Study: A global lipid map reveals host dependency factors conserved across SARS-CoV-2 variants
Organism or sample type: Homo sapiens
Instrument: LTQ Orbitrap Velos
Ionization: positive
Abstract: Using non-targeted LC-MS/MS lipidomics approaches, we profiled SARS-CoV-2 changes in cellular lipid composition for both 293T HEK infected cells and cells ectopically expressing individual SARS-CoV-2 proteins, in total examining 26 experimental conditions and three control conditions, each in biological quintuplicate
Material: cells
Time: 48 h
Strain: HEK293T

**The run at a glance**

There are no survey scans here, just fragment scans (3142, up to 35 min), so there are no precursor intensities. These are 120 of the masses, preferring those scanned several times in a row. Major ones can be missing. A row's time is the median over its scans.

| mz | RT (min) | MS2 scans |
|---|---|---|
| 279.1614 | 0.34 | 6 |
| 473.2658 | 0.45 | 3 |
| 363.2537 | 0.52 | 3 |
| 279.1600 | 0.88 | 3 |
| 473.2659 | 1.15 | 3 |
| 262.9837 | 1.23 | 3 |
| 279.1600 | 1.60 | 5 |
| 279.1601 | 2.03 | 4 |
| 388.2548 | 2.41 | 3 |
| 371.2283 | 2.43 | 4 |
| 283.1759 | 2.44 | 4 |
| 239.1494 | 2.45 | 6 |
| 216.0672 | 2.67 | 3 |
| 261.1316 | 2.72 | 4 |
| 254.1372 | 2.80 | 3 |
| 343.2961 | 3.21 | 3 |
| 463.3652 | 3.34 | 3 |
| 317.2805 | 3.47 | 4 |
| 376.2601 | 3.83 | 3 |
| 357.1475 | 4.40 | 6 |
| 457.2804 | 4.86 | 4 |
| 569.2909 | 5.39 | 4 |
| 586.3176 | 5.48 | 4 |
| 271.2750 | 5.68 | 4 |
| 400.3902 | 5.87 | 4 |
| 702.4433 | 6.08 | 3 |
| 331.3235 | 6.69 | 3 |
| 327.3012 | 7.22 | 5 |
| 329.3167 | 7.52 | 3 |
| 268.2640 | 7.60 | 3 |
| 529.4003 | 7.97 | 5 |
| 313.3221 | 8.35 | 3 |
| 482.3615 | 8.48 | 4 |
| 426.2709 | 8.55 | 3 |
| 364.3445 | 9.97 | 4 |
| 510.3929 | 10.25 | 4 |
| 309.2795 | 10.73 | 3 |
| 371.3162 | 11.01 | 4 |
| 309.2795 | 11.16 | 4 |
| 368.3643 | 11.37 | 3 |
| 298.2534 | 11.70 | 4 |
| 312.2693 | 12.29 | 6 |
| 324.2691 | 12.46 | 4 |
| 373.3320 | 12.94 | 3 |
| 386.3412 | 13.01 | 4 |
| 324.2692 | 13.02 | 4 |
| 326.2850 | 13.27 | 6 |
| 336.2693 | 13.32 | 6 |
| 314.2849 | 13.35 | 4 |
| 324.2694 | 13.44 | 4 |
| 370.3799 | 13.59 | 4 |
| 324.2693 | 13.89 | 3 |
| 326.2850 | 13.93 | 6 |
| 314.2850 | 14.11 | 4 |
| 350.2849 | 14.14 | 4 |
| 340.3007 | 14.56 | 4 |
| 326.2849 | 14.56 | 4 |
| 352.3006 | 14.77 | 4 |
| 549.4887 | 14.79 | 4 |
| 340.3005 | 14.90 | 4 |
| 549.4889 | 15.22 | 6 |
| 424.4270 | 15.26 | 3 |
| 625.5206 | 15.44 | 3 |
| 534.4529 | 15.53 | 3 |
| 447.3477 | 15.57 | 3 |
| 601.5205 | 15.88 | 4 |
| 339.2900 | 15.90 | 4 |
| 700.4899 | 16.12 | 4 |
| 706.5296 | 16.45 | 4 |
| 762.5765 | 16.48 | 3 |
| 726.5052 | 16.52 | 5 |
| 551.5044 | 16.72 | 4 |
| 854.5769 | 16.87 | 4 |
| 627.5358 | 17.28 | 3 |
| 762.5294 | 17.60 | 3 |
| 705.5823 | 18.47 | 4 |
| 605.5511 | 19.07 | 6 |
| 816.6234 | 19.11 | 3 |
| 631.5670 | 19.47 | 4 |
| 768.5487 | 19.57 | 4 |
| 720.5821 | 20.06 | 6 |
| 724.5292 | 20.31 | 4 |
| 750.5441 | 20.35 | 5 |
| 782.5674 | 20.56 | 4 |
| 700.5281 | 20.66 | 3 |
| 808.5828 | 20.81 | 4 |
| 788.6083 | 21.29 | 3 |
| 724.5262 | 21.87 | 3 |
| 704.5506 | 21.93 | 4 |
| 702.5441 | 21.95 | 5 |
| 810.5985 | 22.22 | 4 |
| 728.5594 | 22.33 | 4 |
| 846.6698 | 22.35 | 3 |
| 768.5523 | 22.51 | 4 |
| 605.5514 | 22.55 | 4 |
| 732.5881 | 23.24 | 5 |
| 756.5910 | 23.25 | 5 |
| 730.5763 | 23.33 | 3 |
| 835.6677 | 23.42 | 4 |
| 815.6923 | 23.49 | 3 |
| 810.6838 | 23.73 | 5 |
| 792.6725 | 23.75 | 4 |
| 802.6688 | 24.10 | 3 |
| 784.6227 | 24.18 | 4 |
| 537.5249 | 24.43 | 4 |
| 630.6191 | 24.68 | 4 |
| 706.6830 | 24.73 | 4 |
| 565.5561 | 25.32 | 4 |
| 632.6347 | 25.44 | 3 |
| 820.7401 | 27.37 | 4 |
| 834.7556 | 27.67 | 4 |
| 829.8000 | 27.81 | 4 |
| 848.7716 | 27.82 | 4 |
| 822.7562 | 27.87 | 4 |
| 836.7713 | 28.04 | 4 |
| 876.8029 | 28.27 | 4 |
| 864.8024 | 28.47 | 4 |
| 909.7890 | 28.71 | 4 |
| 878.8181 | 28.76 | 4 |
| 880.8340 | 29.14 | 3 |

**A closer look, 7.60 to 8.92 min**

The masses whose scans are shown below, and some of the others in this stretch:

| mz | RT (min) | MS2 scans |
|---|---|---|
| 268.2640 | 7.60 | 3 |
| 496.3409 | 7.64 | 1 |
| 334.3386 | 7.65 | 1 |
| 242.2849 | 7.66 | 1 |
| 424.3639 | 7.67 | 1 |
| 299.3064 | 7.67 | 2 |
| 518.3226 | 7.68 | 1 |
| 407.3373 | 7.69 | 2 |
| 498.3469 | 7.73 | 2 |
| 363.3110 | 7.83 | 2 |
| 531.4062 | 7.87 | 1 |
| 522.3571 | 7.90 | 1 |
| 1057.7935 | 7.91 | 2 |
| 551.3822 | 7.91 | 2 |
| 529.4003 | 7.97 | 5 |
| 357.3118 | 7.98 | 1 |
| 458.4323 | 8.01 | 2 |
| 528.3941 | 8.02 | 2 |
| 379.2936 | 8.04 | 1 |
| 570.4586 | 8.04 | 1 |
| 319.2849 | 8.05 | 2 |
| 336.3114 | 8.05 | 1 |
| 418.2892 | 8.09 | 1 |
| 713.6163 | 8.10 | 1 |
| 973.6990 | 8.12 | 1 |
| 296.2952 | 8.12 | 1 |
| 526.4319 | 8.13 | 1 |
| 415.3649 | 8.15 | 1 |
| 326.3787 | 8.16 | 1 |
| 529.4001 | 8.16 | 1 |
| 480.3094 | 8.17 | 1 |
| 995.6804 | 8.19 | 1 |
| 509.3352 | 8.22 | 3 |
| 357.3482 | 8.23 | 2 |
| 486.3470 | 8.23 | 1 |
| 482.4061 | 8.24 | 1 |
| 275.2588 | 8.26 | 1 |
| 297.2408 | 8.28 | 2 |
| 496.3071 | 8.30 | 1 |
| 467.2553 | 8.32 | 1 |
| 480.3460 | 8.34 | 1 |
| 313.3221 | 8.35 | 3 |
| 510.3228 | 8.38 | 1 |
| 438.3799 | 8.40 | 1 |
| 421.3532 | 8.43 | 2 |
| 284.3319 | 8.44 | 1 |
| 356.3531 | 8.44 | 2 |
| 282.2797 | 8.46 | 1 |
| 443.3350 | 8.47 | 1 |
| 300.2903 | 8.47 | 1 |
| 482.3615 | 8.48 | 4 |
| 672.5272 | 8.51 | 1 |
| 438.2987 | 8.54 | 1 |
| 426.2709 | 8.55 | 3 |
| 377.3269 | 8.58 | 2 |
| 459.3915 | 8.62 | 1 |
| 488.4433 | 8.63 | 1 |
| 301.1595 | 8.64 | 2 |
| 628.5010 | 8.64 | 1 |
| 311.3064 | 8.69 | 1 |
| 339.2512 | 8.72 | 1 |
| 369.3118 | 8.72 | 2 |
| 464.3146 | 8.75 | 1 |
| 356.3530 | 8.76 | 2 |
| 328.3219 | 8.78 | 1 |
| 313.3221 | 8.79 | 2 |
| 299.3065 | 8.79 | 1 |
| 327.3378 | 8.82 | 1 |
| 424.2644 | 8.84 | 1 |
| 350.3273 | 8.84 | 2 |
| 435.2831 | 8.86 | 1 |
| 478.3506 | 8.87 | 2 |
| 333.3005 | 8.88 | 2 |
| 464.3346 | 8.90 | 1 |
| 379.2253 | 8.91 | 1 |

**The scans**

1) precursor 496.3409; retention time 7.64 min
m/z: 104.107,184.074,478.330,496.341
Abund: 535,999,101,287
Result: Fragments are those of a lysophosphatidylcholine. Mass fits LPC 16:0, C24H50NO7P, as [M+H]+. The spectrum gives chain length, not branching or attachment site.

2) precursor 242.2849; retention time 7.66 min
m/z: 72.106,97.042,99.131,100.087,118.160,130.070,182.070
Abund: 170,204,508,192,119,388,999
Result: Ion formula probably C16H36N+. Some main peaks are unassigned, so the spectrum may be mixed.

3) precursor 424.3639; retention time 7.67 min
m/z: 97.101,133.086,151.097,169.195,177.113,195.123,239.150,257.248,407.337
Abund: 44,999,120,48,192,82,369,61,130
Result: Losses from the precursor: NH3 to 407.337. [M+NH4]+ of C22H46O6; probably Laureth-5, CCCCCCCCCCCCOCCOCCOCCOCCOCCO or a near isomer. Confidence 0.76. Class: Organooxygen compounds.

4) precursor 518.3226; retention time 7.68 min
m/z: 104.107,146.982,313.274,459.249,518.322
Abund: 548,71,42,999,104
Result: Appears at about the same time as scan 1, and the two masses fit one molecule, C24H50NO7P, as [M+H]+ there and [M+Na]+ here. Losses from the precursor: C3H9N to 459.249. Probably LPC 16:0, C24H50NO7P, as [M+Na]+. Confidence 0.73.

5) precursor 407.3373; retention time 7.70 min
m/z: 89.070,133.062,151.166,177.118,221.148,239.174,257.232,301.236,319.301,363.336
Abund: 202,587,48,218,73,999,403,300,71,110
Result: Elutes with scan 3, and the two masses fit one molecule, C22H46O6, as [M+NH4]+ there and [M+H]+ here. That would make the ion C22H47O6+.

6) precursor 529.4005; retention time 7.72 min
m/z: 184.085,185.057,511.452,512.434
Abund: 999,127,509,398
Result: Ion formula probably C32H53N2O4+. A better scan would help confirm this.

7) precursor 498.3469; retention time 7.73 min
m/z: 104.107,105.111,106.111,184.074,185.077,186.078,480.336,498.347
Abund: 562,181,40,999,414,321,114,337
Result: Losses from the precursor: H2O to 480.336. Ion formula probably C24H51NO7P+. What was isolated is the M+2 isotope of that ion. Confidence 0.73.

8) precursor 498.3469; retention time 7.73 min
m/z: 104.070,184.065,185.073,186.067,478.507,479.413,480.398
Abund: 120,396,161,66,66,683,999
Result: Ion formula probably C24H51NO7P+. What was isolated is the M+2 isotope of that ion.

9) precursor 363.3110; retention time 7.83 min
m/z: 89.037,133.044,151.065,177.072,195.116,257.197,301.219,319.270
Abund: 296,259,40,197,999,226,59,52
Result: Ion formula C20H43O5+; adduct and structure open. A better scan would help confirm this.

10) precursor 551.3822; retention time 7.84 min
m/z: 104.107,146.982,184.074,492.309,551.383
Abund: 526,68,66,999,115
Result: Losses from the precursor: C3H9N to 492.309. Ion formula probably C32H52N2NaO4+. Another ion of the same compound would help confirm this. Confidence 0.75.

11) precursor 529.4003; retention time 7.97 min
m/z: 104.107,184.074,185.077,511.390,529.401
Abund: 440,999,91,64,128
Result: Small ions: 104.107 C5H14NO+. Often a marker: 104.107 (choline); isomers are possible. Candidate ion formulas, none certain: C32H53N2O4+ 0.84; C25H58N2O7P+ 0.13.

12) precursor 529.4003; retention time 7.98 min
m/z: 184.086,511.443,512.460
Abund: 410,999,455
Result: Ion formula probably C32H53N2O4+. A better scan would help confirm this. Some main peaks are unassigned, so the spectrum may be mixed.

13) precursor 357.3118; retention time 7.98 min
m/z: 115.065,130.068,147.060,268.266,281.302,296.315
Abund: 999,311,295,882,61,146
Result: Ion formula C20H41N2O3+; adduct and structure open. A better scan would help confirm this. Some main peaks are unassigned, so the spectrum may be mixed.

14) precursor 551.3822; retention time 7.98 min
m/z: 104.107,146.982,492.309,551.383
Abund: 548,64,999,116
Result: Losses from the precursor: C3H9N to 492.309. Small ions: 104.107 C5H14NO+. Often a marker: 104.107 (choline); isomers are possible.

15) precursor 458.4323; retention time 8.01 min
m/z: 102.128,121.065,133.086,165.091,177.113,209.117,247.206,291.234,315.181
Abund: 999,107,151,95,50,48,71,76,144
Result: Small ions: 133.086 C6H13O3+, 121.065 C8H9O+, 102.128 C6H16N+. Often a marker: 133.086 (polyethylene glycol unit); isomers are possible. Candidate ion formulas, none certain: C26H56N3O3+ 0.20.

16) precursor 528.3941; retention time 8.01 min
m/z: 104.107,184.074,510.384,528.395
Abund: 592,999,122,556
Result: Losses from the precursor: H2O to 510.384. Small ions: 104.107 C5H14NO+. Often a marker: 104.107 (choline); isomers are possible.

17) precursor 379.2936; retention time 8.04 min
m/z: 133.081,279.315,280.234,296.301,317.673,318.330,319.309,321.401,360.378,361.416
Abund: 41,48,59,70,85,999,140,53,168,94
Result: Ion formula C20H40N2NaO3+; adduct and structure open. Another ion of the same compound would help confirm this. Some main peaks are unassigned, so the spectrum may be mixed.

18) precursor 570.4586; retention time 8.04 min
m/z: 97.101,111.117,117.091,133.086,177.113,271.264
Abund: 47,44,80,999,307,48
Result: Likely formula C29H60O9 ([M+NH4]+, ion C29H64NO9+). Confidence 0.89. Class: Organooxygen compounds.
Chance of each structure for C29H60O9 [M+NH4]+: 27% CCCCCCCCCCCC(C)OCCOCCOCCOCCOCCOCCOCCOCCO | 18% CCCCCCCCCCCCCOCCOCCOCCOCCOCCOCCOCCOCCO | 55% none of these

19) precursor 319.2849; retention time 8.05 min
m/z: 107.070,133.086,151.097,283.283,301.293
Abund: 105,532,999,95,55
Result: Likely formula C18H38O4 ([M+H]+, ion C18H39O4+). Confidence 0.97. Class: Organooxygen compounds.

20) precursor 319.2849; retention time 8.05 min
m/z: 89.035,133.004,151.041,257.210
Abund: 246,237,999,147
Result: Ion formula C18H39O4+; adduct and structure open. A better scan would help confirm this. Some main peaks are unassigned, so the spectrum may be mixed.

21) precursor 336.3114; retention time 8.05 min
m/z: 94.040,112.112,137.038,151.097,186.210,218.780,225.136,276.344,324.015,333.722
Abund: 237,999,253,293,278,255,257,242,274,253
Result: Comes out with scan 19, and the two masses fit one molecule, C18H38O4, as [M+H]+ there and [M+NH4]+ here. That would make the ion C18H42NO4+.

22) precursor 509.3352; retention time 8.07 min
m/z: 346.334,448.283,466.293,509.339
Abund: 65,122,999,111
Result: Candidate ion formulas, none certain: C24H50N2O7P+ 0.22.

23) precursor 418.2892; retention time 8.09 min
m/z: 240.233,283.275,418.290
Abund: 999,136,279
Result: Ion formula probably C24H40N3OS+. Confidence 0.52.

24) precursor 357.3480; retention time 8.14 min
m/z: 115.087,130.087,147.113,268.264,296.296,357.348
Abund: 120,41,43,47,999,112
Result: Likely formula C21H44N2O2 ([M+H]+, ion C21H45N2O2+). Confidence 0.85.
Chance of each structure for C21H44N2O2 [M+H]+: 15% 3-(hexadecanoylamino)-N,N-dimethylpropan-1-amine oxide, CCCCCCCCCCCCCCCC(=O)NCCC[N+](C)(C)[O-] | 7% N-[3-(2-hydroxyethylamino)propyl]hexadecanamide, CCCCCCCCCCCCCCCC(=O)NCCCNCCO | 78% none of these

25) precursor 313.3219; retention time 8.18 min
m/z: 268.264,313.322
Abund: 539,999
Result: Losses from the precursor: C2H7N to 268.264. Likely formula C19H40N2O ([M+H]+, ion C19H41N2O+). Confidence 0.90.
Chance of each structure for C19H40N2O [M+H]+: 43% N-[3-(dimethylamino)propyl]tetradecanamide, CCCCCCCCCCCCCC(=O)NCCCN(C)C | 6% N-[3-(dimethylamino)propyl]-2-hexyloctanamide, CCCCCCC(CCCCCC)C(=O)NCCCN(C)C | 4% N-[2-(dimethylamino)ethyl]-N-methyltetradecanamide, CCCCCCCCCCCCCC(=O)N(C)CCN(C)C | 4% N-[2-(dimethylamino)ethyl]pentadecanamide, CCCCCCCCCCCCCCC(=O)NCCN(C)C | 43% none of these

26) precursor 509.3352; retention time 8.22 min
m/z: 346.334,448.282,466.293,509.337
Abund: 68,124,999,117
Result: Candidate ion formulas, none certain: C24H50N2O7P+ 0.34; C29H46N2NaO4+ 0.12.

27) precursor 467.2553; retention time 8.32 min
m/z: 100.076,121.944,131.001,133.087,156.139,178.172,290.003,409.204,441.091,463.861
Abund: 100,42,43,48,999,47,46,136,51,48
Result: Small ions: 156.139 C9H18NO+, 100.076 C5H10NO+.

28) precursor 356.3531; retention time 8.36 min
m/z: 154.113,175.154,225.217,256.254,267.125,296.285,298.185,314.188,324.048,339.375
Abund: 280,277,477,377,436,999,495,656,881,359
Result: Ion formula probably C22H46NO2+. Some main peaks are unassigned, so the spectrum may be mixed.

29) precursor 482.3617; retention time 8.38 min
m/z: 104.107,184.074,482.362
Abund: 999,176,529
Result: Probably LPC O-16:0, C24H52NO6P, as [M+H]+. Confidence 0.84.

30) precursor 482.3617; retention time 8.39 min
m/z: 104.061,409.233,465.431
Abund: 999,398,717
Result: Ion formula C24H53NO6P+; adduct and structure open. A better scan would help confirm this. Some main peaks are unassigned, so the spectrum may be mixed.

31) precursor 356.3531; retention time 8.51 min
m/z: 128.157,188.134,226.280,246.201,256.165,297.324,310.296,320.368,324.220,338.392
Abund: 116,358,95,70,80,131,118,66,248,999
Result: Ion formula probably C22H46NO2+. Some main peaks are unassigned, so the spectrum may be mixed.

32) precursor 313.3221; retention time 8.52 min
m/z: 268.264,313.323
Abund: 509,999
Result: Losses from the precursor: C2H7N to 268.264. Ion formula probably C19H41N2O+. A better scan would help confirm this. Confidence 0.72.
Chance of each structure for C19H40N2O [M+H]+: 13% N-[2-(dimethylamino)ethyl]pentadecanamide, CCCCCCCCCCCCCCC(=O)NCCN(C)C | 4% N-[3-(dimethylamino)propyl]tetradecanamide, CCCCCCCCCCCCCC(=O)NCCCN(C)C | 83% none of these

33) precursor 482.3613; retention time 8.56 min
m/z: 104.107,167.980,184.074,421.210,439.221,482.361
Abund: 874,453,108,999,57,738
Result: Ion formula C24H53NO6P+; adduct and structure open. A better scan would help confirm this.

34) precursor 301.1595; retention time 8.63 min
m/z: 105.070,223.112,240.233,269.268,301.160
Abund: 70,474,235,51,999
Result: Losses from the precursor: C6H6 to 223.112. Ion formula probably C22H21O+. Confidence 0.60.

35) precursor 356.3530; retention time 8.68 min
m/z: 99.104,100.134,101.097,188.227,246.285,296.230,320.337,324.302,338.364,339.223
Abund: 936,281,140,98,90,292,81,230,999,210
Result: Ion formula probably C22H46NO2+. Some main peaks are unassigned, so the spectrum may be mixed.

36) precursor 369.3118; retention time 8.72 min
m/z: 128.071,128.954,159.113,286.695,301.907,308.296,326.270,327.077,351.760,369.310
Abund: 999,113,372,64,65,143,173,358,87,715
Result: Small ions: 159.113 C7H15N2O2+, 128.071 C6H10NO2+.

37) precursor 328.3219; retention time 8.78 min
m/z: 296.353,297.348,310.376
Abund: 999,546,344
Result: Ion formula probably C20H42NO2+. A better scan would help confirm this. Some main peaks are unassigned, so the spectrum may be mixed.

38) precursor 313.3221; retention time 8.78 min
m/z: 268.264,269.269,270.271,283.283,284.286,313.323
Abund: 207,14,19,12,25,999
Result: Losses from the precursor: C2H7N to 268.264. Likely formula C19H40N2O ([M+H]+, ion C19H41N2O+). Confidence 0.90.
Chance of each structure for C19H40N2O [M+H]+: 43% N-[3-(dimethylamino)propyl]tetradecanamide, CCCCCCCCCCCCCC(=O)NCCCN(C)C | 13% N-[2-(dimethylamino)ethyl]pentadecanamide, CCCCCCCCCCCCCCC(=O)NCCN(C)C | 5% N-[2-(dimethylamino)ethyl]-N-methyltetradecanamide, CCCCCCCCCCCCCC(=O)N(C)CCN(C)C | 39% none of these

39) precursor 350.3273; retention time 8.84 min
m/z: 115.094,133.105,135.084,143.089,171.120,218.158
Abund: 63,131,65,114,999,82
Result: Ion formula probably C19H44NO4+. Another ion of the same compound would help confirm this. Some main peaks are unassigned, so the spectrum may be mixed.

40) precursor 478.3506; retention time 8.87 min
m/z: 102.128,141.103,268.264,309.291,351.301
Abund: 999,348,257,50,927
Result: Small ions: 141.103 C7H13N2O+, 102.128 C6H16N+.

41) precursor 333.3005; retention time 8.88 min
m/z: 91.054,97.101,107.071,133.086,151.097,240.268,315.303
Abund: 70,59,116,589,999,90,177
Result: Tentatively 2-[2-(2-tridecoxyethoxy)ethoxy]ethanol, CCCCCCCCCCCCCOCCOCCOCCO or a related isomer (C19H40O4, [M+H]+). Confidence 0.51. Class: Organooxygen compounds.
Chance of each structure for C19H40O4 [M+H]+: 29% 2-[2-(2-tridecoxyethoxy)ethoxy]ethanol, CCCCCCCCCCCCCOCCOCCOCCO | 8% 2-[2-[2-(11-methyldodecoxy)ethoxy]ethoxy]ethanol, CC(C)CCCCCCCCCCOCCOCCOCCO | 63% none of these

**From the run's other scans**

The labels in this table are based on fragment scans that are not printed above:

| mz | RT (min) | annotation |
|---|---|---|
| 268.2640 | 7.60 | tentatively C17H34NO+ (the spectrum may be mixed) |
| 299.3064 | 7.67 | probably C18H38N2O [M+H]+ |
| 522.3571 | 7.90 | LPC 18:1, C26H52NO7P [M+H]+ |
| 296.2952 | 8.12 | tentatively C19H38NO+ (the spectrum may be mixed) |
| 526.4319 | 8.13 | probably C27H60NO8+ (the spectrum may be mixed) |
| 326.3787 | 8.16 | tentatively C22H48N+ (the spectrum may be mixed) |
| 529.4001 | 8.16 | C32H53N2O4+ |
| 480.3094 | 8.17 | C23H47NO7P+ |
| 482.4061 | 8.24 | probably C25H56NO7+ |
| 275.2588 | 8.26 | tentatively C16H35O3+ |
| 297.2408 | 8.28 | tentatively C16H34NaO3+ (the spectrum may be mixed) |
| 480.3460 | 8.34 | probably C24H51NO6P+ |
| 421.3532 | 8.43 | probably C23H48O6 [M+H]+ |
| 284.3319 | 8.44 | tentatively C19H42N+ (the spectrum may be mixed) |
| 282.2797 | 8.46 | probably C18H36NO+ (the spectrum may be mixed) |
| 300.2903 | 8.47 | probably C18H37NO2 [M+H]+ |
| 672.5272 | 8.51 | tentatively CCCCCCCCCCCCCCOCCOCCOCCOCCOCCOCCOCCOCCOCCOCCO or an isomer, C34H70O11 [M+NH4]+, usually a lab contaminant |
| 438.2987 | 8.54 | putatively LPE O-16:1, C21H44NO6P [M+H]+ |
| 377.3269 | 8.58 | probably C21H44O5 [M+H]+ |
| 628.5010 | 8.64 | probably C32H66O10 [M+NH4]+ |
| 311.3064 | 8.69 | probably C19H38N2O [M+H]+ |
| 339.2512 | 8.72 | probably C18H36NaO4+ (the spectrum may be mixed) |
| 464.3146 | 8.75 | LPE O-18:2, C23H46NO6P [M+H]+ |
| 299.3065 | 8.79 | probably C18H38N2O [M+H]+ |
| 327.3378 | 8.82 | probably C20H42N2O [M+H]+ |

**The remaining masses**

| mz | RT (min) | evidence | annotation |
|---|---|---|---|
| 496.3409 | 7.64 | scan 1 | LPC 16:0, C24H50NO7P [M+H]+ |
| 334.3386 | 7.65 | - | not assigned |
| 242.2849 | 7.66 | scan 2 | tentatively C16H36N+ (the spectrum may be mixed) |
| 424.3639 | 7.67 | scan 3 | likely Laureth-5 or an isomer, C22H46O6 [M+NH4]+, usually a lab contaminant |
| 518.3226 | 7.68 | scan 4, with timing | probably [M+Na]+ of the molecule that gives 496.3409 (LPC 16:0) |
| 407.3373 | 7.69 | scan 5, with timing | probably [M+H]+ of the molecule that gives 424.3639 (likely Laureth-5 or an isomer), usually a lab contaminant |
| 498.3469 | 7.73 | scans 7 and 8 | perhaps an isotope peak of C24H51NO7P+ |
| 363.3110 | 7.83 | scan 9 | probably C20H43O5+ |
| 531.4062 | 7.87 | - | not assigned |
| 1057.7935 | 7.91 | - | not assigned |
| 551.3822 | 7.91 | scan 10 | tentatively C32H52N2NaO4+ |
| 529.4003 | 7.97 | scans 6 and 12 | tentatively C32H53N2O4+ |
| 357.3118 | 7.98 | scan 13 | probably C20H41N2O3+ (the spectrum may be mixed) |
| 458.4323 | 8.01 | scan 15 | not assigned |
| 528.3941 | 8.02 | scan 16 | not assigned |
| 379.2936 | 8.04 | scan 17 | probably C20H40N2NaO3+ (the spectrum may be mixed) |
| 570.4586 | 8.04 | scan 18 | probably C29H60O9 [M+NH4]+ |
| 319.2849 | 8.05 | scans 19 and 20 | probably C18H38O4 [M+H]+ |
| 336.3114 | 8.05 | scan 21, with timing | probably [M+NH4]+ of the molecule that gives 319.2849 (C18H38O4) |
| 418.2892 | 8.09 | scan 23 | tentatively C24H40N3OS+ |
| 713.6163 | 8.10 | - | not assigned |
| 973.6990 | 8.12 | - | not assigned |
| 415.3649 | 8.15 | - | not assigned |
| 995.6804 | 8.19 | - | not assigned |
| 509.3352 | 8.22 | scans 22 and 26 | not assigned |
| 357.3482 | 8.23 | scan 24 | probably C21H44N2O2 [M+H]+ |
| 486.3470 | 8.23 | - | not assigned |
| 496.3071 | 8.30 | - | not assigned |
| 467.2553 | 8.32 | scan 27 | not assigned |
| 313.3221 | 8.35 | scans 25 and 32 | probably C19H40N2O [M+H]+ |
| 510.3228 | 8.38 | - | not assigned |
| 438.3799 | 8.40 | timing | probably [M+NH4]+ of the molecule that gives 421.3532 (C23H48O6) |
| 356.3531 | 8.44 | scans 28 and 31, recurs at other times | tentatively C22H46NO2+ (the spectrum may be mixed) (perhaps background, or a peak's tail) |
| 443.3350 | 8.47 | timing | probably [M+Na]+ of the molecule that gives 421.3532 (C23H48O6) |
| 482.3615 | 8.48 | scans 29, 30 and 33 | likely LPC O-16:0, C24H52NO6P [M+H]+ |
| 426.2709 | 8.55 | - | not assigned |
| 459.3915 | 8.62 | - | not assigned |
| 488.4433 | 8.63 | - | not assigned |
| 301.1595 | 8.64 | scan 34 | tentatively C22H21O+ |
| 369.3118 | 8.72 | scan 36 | not assigned |
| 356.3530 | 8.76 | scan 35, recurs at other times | tentatively C22H46NO2+ (the spectrum may be mixed) (perhaps background, or a peak's tail) |
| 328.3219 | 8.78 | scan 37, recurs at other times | tentatively C20H42NO2+ (the spectrum may be mixed) (perhaps background, or a peak's tail) |
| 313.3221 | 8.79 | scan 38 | probably C19H40N2O [M+H]+ |
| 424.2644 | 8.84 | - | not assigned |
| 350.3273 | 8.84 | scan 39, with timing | probably [M+NH4]+ of the molecule that gives 333.3005 (tentatively 2-[2-(2-tridecoxyethoxy)ethoxy]ethanol or an isomer), usually a lab contaminant |
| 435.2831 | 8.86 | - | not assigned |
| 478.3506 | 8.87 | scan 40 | not assigned |
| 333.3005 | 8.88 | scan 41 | tentatively 2-[2-(2-tridecoxyethoxy)ethoxy]ethanol or an isomer, C19H40O4 [M+H]+, usually a lab contaminant |
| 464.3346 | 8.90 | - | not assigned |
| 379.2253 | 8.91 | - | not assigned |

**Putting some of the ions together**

- At 7.64 min, 2 masses probably come from one molecule, LPC 16:0 (C24H50NO7P): 496.3409 [M+H]+ and 518.3226 [M+Na]+.
- At 7.67 min, 2 masses probably come from one molecule, likely Laureth-5 or an isomer (C22H46O6), usually a lab contaminant: 424.3639 [M+NH4]+ and 407.3373 [M+H]+.
- At 8.05 min, 2 masses probably come from one molecule, C18H38O4: 319.2849 [M+H]+ and 336.3114 [M+NH4]+.
- At 8.43 min, 3 masses probably come from one molecule, C23H48O6: 421.3532 [M+H]+, 443.3350 [M+Na]+ and 438.3799 [M+NH4]+.
- At 8.88 min, 2 masses probably come from one molecule, tentatively 2-[2-(2-tridecoxyethoxy)ethoxy]ethanol or an isomer (C19H40O4), usually a lab contaminant: 333.3005 [M+H]+ and 350.3273 [M+NH4]+.